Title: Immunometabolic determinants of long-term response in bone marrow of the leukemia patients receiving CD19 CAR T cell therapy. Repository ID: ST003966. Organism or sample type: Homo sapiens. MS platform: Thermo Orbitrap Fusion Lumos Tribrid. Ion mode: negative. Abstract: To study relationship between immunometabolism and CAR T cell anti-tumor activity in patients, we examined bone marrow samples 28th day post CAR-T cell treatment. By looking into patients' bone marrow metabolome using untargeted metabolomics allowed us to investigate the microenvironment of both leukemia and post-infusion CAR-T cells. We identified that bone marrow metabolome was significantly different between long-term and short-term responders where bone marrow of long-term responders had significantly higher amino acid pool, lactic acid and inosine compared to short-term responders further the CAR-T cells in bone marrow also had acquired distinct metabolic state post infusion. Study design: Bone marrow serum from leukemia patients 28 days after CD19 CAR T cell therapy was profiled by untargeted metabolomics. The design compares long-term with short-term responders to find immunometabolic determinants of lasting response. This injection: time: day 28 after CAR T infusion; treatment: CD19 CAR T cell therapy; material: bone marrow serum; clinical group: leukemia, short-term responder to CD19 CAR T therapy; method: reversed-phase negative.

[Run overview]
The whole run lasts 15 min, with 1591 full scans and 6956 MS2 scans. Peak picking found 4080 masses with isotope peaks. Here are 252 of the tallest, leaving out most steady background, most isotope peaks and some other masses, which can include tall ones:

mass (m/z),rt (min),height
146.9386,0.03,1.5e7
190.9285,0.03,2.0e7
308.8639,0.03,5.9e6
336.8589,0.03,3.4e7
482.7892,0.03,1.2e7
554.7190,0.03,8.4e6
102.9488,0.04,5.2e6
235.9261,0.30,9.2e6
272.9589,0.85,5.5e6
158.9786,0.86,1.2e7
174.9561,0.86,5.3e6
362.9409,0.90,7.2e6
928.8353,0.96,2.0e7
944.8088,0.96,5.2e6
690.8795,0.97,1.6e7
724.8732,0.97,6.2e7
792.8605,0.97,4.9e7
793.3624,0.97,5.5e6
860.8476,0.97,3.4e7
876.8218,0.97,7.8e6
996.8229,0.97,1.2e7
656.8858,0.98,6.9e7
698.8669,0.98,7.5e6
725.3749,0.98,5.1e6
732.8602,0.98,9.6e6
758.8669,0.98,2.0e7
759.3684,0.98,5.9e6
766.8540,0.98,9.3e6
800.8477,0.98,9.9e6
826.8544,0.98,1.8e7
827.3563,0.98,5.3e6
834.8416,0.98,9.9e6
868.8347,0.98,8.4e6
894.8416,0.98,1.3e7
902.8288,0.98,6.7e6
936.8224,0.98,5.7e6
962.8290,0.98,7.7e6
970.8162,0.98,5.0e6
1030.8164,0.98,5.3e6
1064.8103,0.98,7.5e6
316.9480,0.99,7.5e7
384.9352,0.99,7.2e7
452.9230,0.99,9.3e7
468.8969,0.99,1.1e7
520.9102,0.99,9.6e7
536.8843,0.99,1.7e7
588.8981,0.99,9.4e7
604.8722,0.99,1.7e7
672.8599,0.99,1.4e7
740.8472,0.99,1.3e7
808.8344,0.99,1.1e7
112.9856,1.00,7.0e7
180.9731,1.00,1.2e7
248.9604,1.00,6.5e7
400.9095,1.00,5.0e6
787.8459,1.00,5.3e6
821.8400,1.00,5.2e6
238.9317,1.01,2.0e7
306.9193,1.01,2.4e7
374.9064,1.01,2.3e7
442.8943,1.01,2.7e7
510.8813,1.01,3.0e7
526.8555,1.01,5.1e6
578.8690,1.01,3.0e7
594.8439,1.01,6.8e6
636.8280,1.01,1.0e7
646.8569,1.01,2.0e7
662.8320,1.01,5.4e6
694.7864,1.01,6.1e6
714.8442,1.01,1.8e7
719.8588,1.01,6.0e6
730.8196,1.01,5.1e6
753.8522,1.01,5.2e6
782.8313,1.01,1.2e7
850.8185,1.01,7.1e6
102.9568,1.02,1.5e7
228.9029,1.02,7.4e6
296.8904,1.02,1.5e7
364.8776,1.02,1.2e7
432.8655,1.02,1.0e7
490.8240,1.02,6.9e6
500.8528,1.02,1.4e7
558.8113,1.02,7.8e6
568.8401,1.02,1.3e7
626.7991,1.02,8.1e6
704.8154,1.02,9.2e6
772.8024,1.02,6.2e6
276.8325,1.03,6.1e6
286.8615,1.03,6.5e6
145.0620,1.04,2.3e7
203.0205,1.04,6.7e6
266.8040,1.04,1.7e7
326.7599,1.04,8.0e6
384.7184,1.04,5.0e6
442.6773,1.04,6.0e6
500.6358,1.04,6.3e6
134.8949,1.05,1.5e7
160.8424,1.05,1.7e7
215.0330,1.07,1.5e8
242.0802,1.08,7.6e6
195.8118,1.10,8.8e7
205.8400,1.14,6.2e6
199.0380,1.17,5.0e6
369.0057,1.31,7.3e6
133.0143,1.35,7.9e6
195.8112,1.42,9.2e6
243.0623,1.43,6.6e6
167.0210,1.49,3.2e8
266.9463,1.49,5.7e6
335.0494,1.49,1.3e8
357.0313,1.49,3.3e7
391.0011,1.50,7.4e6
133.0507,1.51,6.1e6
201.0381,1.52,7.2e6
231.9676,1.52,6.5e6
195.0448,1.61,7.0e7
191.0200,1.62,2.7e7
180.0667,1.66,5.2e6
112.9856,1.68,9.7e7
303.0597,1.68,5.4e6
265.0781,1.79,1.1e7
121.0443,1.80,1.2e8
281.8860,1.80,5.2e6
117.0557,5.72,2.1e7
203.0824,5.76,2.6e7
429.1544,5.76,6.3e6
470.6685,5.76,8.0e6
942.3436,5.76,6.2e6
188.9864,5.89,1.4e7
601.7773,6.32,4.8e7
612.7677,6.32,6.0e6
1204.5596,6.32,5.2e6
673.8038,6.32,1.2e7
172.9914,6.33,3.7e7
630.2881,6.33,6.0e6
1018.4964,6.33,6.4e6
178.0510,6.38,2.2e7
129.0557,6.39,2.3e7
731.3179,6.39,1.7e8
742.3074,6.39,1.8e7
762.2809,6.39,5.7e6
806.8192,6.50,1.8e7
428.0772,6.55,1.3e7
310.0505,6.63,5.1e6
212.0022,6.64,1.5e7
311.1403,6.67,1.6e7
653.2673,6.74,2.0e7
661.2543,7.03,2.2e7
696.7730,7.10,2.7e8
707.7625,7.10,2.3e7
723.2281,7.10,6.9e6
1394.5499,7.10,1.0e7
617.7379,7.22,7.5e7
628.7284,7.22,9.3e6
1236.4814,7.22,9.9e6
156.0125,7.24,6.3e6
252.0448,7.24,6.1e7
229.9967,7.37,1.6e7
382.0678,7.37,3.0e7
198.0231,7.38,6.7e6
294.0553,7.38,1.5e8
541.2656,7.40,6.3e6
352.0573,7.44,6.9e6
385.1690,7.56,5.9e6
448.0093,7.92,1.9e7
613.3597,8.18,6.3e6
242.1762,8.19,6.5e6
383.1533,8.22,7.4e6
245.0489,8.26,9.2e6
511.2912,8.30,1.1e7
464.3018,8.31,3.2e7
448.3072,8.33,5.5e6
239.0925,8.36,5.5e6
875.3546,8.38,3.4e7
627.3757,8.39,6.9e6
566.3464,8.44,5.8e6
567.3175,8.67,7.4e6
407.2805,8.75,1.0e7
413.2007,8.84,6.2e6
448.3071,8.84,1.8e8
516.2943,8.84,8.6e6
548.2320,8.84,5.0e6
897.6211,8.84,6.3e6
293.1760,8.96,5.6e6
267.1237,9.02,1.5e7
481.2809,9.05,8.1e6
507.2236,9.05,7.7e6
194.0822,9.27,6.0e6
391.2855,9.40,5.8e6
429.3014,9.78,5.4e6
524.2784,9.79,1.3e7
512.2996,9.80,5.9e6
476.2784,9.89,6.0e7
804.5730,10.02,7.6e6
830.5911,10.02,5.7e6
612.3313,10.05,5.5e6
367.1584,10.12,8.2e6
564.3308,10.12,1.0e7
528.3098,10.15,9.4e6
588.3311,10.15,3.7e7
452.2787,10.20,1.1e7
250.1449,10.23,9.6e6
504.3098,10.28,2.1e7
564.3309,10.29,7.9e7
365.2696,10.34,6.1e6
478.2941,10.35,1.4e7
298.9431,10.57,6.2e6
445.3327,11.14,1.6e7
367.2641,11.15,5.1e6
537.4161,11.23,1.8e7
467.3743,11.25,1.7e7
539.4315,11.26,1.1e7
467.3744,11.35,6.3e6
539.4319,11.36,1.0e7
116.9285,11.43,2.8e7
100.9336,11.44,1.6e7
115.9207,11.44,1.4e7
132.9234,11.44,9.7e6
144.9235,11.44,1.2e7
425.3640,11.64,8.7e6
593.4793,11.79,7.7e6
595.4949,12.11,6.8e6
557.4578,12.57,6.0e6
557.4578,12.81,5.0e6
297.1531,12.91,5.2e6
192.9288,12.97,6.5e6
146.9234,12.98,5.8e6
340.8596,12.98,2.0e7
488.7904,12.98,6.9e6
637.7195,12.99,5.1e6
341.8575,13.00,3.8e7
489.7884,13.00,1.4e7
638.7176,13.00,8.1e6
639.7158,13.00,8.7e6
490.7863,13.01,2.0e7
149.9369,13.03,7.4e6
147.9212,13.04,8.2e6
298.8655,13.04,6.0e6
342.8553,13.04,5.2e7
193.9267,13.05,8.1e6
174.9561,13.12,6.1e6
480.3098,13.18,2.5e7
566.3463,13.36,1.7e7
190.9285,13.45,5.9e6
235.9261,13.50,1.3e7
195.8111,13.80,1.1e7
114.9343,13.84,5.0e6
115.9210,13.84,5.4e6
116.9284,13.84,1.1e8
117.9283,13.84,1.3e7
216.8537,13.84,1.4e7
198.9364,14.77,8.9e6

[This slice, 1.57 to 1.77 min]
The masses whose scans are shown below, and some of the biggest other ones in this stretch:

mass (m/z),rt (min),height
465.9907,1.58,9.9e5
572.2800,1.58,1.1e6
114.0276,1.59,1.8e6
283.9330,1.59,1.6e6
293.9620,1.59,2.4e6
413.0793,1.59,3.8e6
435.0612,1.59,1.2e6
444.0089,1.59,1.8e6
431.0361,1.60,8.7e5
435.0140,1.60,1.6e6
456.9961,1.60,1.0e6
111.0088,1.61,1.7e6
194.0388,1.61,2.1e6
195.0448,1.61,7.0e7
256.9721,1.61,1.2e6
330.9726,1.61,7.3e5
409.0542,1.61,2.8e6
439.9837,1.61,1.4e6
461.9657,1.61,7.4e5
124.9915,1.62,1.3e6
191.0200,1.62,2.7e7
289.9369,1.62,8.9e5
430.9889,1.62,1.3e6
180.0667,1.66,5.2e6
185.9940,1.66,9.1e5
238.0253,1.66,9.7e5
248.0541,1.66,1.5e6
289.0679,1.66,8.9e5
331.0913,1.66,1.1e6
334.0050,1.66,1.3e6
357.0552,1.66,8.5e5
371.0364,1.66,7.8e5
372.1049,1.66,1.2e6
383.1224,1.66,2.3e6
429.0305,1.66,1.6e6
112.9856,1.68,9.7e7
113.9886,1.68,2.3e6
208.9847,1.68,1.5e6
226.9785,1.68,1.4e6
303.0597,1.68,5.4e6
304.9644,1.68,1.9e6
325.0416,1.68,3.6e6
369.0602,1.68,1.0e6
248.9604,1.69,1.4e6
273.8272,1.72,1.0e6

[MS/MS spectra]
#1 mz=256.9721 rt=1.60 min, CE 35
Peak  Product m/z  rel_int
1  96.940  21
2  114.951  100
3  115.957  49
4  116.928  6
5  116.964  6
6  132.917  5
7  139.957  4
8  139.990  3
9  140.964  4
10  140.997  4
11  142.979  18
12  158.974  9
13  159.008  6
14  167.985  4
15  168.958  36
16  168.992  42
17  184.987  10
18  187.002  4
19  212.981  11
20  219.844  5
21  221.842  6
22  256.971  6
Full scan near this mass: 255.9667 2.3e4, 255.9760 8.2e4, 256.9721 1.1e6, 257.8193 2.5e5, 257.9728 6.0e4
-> Reads as inorganic or metal-containing ion.

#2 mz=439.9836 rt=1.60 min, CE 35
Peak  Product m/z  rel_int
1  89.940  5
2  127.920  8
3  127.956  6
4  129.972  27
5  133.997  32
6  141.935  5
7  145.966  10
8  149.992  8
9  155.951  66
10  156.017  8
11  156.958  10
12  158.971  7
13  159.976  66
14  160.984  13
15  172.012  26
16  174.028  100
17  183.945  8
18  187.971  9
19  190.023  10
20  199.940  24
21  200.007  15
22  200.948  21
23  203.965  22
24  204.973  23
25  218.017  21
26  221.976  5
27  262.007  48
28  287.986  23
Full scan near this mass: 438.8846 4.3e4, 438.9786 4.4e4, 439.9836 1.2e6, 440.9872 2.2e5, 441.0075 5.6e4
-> Likely iron adduct ion: FeC11H16N2O11S-.

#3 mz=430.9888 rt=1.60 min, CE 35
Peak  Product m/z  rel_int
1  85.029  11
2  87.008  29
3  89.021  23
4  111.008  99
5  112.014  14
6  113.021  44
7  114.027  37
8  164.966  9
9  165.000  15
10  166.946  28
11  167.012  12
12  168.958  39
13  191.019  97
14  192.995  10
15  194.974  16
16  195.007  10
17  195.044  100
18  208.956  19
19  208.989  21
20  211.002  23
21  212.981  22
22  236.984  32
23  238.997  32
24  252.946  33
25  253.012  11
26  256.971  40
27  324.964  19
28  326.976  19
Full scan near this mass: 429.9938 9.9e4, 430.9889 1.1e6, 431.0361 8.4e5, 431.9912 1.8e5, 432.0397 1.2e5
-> No formula scored well. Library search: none.

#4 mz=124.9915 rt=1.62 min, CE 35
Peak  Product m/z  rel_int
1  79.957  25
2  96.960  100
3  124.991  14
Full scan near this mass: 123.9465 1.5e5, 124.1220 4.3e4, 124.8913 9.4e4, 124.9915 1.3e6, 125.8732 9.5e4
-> Likely Ethyl sulfate, CCOS(=O)(=O)O (C2H6O4S, [M-H]-). Likely class: Organic sulfuric acids and derivatives.
Fragment ions: 96.960 HO4S- hydrogen sulfate; 124.991 C2H5O4S- (precursor)
Structure candidates for C2H6O4S [M-H]-, most likely first: Ethyl sulfate, CCOS(=O)(=O)O (0.80); something else (0.20)

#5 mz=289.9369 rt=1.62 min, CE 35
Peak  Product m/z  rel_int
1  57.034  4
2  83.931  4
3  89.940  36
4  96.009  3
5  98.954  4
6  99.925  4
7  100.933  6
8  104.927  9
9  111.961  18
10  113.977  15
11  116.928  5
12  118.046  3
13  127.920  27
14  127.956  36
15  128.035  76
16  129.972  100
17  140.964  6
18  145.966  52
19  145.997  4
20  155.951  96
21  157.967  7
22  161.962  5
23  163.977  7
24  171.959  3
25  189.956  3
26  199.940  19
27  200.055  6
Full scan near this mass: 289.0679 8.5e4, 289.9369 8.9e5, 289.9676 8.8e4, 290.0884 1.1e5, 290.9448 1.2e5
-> Reads as inorganic or metal-containing ion.

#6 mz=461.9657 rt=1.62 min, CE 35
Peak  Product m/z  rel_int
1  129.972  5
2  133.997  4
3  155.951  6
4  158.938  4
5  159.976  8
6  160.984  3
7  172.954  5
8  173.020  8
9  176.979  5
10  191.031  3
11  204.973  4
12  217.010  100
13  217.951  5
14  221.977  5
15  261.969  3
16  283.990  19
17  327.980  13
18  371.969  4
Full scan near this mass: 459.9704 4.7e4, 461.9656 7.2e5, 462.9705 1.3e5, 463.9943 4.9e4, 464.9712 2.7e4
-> Reads as inorganic or metal-containing ion.

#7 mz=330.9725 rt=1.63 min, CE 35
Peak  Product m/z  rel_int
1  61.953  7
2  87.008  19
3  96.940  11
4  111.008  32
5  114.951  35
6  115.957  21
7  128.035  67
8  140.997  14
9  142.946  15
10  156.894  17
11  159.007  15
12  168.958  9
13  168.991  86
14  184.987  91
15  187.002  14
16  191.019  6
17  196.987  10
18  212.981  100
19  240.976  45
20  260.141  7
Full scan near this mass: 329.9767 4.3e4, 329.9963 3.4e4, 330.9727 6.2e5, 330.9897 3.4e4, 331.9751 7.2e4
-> Reads as inorganic or metal-containing ion.

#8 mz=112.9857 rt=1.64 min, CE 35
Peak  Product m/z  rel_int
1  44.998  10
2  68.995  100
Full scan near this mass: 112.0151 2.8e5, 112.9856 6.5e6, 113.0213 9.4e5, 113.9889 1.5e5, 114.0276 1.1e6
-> Ion formula C2F3O2-; adduct and structure open. Likely class: Carboxylic acids and derivatives. May be an in-source fragment.
Fragment ions: 68.995 CF3- (CO2 lost)

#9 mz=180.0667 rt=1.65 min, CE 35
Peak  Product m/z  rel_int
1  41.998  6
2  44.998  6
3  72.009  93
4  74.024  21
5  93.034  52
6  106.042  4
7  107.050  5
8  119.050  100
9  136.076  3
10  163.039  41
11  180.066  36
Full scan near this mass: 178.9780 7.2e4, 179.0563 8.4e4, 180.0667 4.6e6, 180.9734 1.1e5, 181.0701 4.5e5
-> Neutral formula C9H11NO3 ([M-H]-); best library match Tyrosine, SMILES NC(Cc1ccc(O)cc1)C(=O)O. Compound class: Organic acids and derivatives / Carboxylic acids and derivatives.
Fragment ions: 72.009 C2H2NO2- (C7H8O lost); 74.024 C2H4NO2- glycinate; 93.034 C6H5O- (C3H5NO2 lost); 119.050 C8H7O- (CH3NO2 lost); 163.039 C9H7O3- (NH3 lost); 180.066 C9H10NO3- (precursor)

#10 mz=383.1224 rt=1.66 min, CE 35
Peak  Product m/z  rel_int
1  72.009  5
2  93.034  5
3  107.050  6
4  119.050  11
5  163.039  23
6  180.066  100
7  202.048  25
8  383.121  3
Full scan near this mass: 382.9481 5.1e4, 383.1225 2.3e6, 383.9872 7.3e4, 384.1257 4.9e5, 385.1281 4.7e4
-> Elutes with scan 9, and the two masses fit one molecule, C9H11NO3, as [M-H]- there and [2M+Na-2H]- here. C9H11NO3, seen as [2M+Na-2H]-. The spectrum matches Tyrosine, c1cc(O)ccc1CC(N)C(=O)O (MSI level 2). Belongs to Organic acids and derivatives > Carboxylic acids and derivatives.
Fragment ions: 72.009 C2H2NO2-; 93.034 C6H5O-; 119.050 C8H7O-; 163.039 C9H7O3-; 180.066 C9H10NO3-; 202.048 C9H9NNaO3- (C9H11NO3 lost); 383.121 C18H20N2NaO6- (precursor)

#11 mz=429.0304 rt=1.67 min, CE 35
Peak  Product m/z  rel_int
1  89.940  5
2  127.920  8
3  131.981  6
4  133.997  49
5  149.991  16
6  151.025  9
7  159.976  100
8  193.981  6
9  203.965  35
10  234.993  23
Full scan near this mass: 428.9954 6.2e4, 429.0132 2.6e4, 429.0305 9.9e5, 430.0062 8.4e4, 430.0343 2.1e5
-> Reads as inorganic or metal-containing ion.

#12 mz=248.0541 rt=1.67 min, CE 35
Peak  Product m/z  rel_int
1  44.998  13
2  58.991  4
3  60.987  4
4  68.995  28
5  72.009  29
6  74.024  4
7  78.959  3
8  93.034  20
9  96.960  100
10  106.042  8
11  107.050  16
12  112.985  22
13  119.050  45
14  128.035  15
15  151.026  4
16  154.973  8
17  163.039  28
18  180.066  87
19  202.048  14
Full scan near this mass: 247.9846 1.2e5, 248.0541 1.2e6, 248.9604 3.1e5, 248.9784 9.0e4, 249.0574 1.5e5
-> Appears at about the same time as scan 9, and together they fit one molecule, C9H11NO3, as [M-H]- there and [M-H+HCOONa]- here. So this ion is probably C10H11NNaO5-.
Fragment ions: 44.998 CHO2-; 68.995 CH2NaO2- (C9H9NO3 lost); 72.009 C2H2NO2- (C8H9NaO3 lost); 74.024 C2H4NO2- (C8H7NaO3 lost); 93.034 C6H5O- (C4H6NNaO4 lost); 107.050 C7H7O- (C3H4NNaO4 lost); 112.985 C2H2NaO4- (C8H9NO lost); 119.050 C8H7O- (C2H4NNaO4 lost); 128.035 C5H6NO3- (C5H5NaO2 lost); 163.039 C9H7O3- (CH4NNaO2 lost); 180.066 C9H10NO3- (CHNaO2 lost); 202.048 C9H9NNaO3- (CH2O2 lost)

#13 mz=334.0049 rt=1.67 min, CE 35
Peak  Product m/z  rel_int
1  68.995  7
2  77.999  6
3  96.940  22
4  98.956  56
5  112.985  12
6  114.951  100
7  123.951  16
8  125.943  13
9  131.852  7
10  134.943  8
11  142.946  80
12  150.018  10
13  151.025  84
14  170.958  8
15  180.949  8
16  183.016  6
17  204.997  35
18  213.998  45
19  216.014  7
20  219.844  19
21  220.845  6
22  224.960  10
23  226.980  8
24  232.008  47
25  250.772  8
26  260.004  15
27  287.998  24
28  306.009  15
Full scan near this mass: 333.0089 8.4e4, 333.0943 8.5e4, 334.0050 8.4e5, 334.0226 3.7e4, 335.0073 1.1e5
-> Neutral losses: CO to 306.009, CH2O2 to 287.998, C2H2O3 to 260.004. No formula scored well. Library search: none.

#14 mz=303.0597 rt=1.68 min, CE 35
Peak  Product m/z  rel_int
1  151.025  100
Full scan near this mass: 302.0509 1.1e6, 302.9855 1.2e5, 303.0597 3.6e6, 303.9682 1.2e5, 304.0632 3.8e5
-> Ion formula C10H7N8O4-; adduct and structure open.
Fragment ions: 151.025 C5H3N4O2- (C5H4N4O2 lost)

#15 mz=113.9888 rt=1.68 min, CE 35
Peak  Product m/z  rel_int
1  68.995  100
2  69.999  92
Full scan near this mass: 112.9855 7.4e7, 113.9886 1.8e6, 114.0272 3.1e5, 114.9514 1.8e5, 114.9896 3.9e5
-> Likely Trifluoroacetic acid, O=C(O)C(F)(F)F (C2HF3O2, [M-H]-). Likely class: Carboxylic acids and derivatives. What was isolated is the M+1 isotope of that ion.

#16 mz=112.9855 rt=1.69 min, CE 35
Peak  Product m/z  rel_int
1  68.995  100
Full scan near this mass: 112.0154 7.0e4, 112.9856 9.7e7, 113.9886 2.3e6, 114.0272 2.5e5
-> Likely Trifluoroacetic acid, O=C(O)C(F)(F)F (C2HF3O2, [M-H]-). Likely class: Carboxylic acids and derivatives. A better scan would help confirm this.
Fragment ions: 68.995 CF3- (CO2 lost)
Structure candidates for C2HF3O2 [M-H]-, most likely first: Trifluoroacetic acid, O=C(O)C(F)(F)F (0.78); something else (0.22)

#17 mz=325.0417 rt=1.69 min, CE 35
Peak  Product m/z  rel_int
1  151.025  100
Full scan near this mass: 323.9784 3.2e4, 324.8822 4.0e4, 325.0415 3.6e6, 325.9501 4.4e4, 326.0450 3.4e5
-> Ion formula C10H6N8NaO4-; adduct and structure open. Another ion of the same compound would help confirm this.
Fragment ions: 151.025 C5H3N4O2- (C5H3N4NaO2 lost)

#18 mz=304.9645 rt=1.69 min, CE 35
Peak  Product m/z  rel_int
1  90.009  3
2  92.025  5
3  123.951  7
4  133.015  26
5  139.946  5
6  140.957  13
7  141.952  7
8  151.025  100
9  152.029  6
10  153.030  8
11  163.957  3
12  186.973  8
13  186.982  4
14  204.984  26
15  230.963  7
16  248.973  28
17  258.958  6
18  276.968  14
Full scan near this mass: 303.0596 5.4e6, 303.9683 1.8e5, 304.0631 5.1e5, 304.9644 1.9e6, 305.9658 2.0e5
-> Reads as inorganic or metal-containing ion.

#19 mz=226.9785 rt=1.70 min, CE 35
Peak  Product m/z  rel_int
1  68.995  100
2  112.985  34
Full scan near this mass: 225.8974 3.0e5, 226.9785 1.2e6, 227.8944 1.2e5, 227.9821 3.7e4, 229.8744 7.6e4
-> Comes out with scan 16, and together they fit one molecule, C2HF3O2, as [M-H]- there and [2M-H]- here. The ion is then C4HF6O4-.
Fragment ions: 68.995 CF3- (C3HF3O4 lost); 112.985 C2F3O2- (C2HF3O2 lost)

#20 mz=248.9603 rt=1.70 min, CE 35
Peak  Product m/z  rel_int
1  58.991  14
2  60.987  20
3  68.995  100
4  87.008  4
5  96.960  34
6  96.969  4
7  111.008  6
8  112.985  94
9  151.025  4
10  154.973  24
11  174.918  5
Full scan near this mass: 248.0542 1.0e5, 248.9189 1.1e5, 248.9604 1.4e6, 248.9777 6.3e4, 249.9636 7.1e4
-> Elutes with scan 16, and the two masses fit one molecule, C2HF3O2, as [M-H]- there and [2M+Na-2H]- here. The ion is then C4F6NaO4-.
Fragment ions: 68.995 CF3- (C3F3NaO4 lost); 112.985 C2F3O2- (C2F3NaO2 lost); 154.973 C2F4NaO2- (C2F2O2 lost)

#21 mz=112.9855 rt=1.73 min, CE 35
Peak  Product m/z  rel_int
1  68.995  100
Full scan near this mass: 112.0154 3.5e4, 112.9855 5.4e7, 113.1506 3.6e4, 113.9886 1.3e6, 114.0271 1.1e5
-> Ion formula C2F3O2-; adduct and structure open. Likely class: Carboxylic acids and derivatives. May be an in-source fragment.
Fragment ions: 68.995 CF3- (CO2 lost)

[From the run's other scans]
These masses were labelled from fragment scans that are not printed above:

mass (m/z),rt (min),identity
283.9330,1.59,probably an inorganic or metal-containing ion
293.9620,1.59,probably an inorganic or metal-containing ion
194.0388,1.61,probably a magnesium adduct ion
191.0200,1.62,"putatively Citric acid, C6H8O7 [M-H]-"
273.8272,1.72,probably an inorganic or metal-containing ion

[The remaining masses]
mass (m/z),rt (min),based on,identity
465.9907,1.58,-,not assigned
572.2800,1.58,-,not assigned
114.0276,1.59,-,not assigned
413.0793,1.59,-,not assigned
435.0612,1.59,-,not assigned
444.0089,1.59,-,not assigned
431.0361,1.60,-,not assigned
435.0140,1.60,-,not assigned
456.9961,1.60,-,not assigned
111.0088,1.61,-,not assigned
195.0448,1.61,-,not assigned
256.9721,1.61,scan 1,probably an inorganic or metal-containing ion
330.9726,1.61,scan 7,probably an inorganic or metal-containing ion
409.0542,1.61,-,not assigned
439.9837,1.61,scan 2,probably an iron adduct ion
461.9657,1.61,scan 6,probably an inorganic or metal-containing ion
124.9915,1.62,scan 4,"likely Ethyl sulfate, C2H6O4S [M-H]-"
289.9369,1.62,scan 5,probably an inorganic or metal-containing ion
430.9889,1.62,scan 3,not assigned
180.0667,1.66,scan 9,"putatively Tyrosine, C9H11NO3 [M-H]-"
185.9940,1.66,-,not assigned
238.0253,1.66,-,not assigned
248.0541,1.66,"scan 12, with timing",probably [M-H+HCOONa]- of the molecule that gives 180.0667 (putatively Tyrosine)
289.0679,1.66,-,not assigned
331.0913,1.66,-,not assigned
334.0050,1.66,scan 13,not assigned
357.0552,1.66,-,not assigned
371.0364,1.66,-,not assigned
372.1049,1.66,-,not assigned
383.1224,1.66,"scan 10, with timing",probably [2M+Na-2H]- of the molecule that gives 180.0667 (putatively Tyrosine)
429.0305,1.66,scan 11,probably an inorganic or metal-containing ion
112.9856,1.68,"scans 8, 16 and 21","likely Trifluoroacetic acid, C2HF3O2 [M-H]-, usually a lab contaminant"
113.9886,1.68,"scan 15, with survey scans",probably an isotope peak of 112.9856
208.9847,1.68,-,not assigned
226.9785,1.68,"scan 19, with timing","probably [2M-H]- of the molecule that gives 112.9856 (likely Trifluoroacetic acid), usually a lab contaminant"
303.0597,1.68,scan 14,C10H7N8O4-
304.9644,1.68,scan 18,probably an inorganic or metal-containing ion
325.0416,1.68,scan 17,probably C10H6N8NaO4-
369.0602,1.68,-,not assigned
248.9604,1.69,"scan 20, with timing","probably [2M+Na-2H]- of the molecule that gives 112.9856 (likely Trifluoroacetic acid), usually a lab contaminant"

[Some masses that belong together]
- At 1.66 min, 3 masses probably come from one molecule, putatively Tyrosine (C9H11NO3): 180.0667 [M-H]-, 248.0541 [M-H+HCOONa]- and 383.1224 [2M+Na-2H]-.
- At 1.68 min, 3 masses probably come from one molecule, likely Trifluoroacetic acid (C2HF3O2), usually a lab contaminant: 112.9856 [M-H]-, 226.9785 [2M-H]- and 248.9604 [2M+Na-2H]-.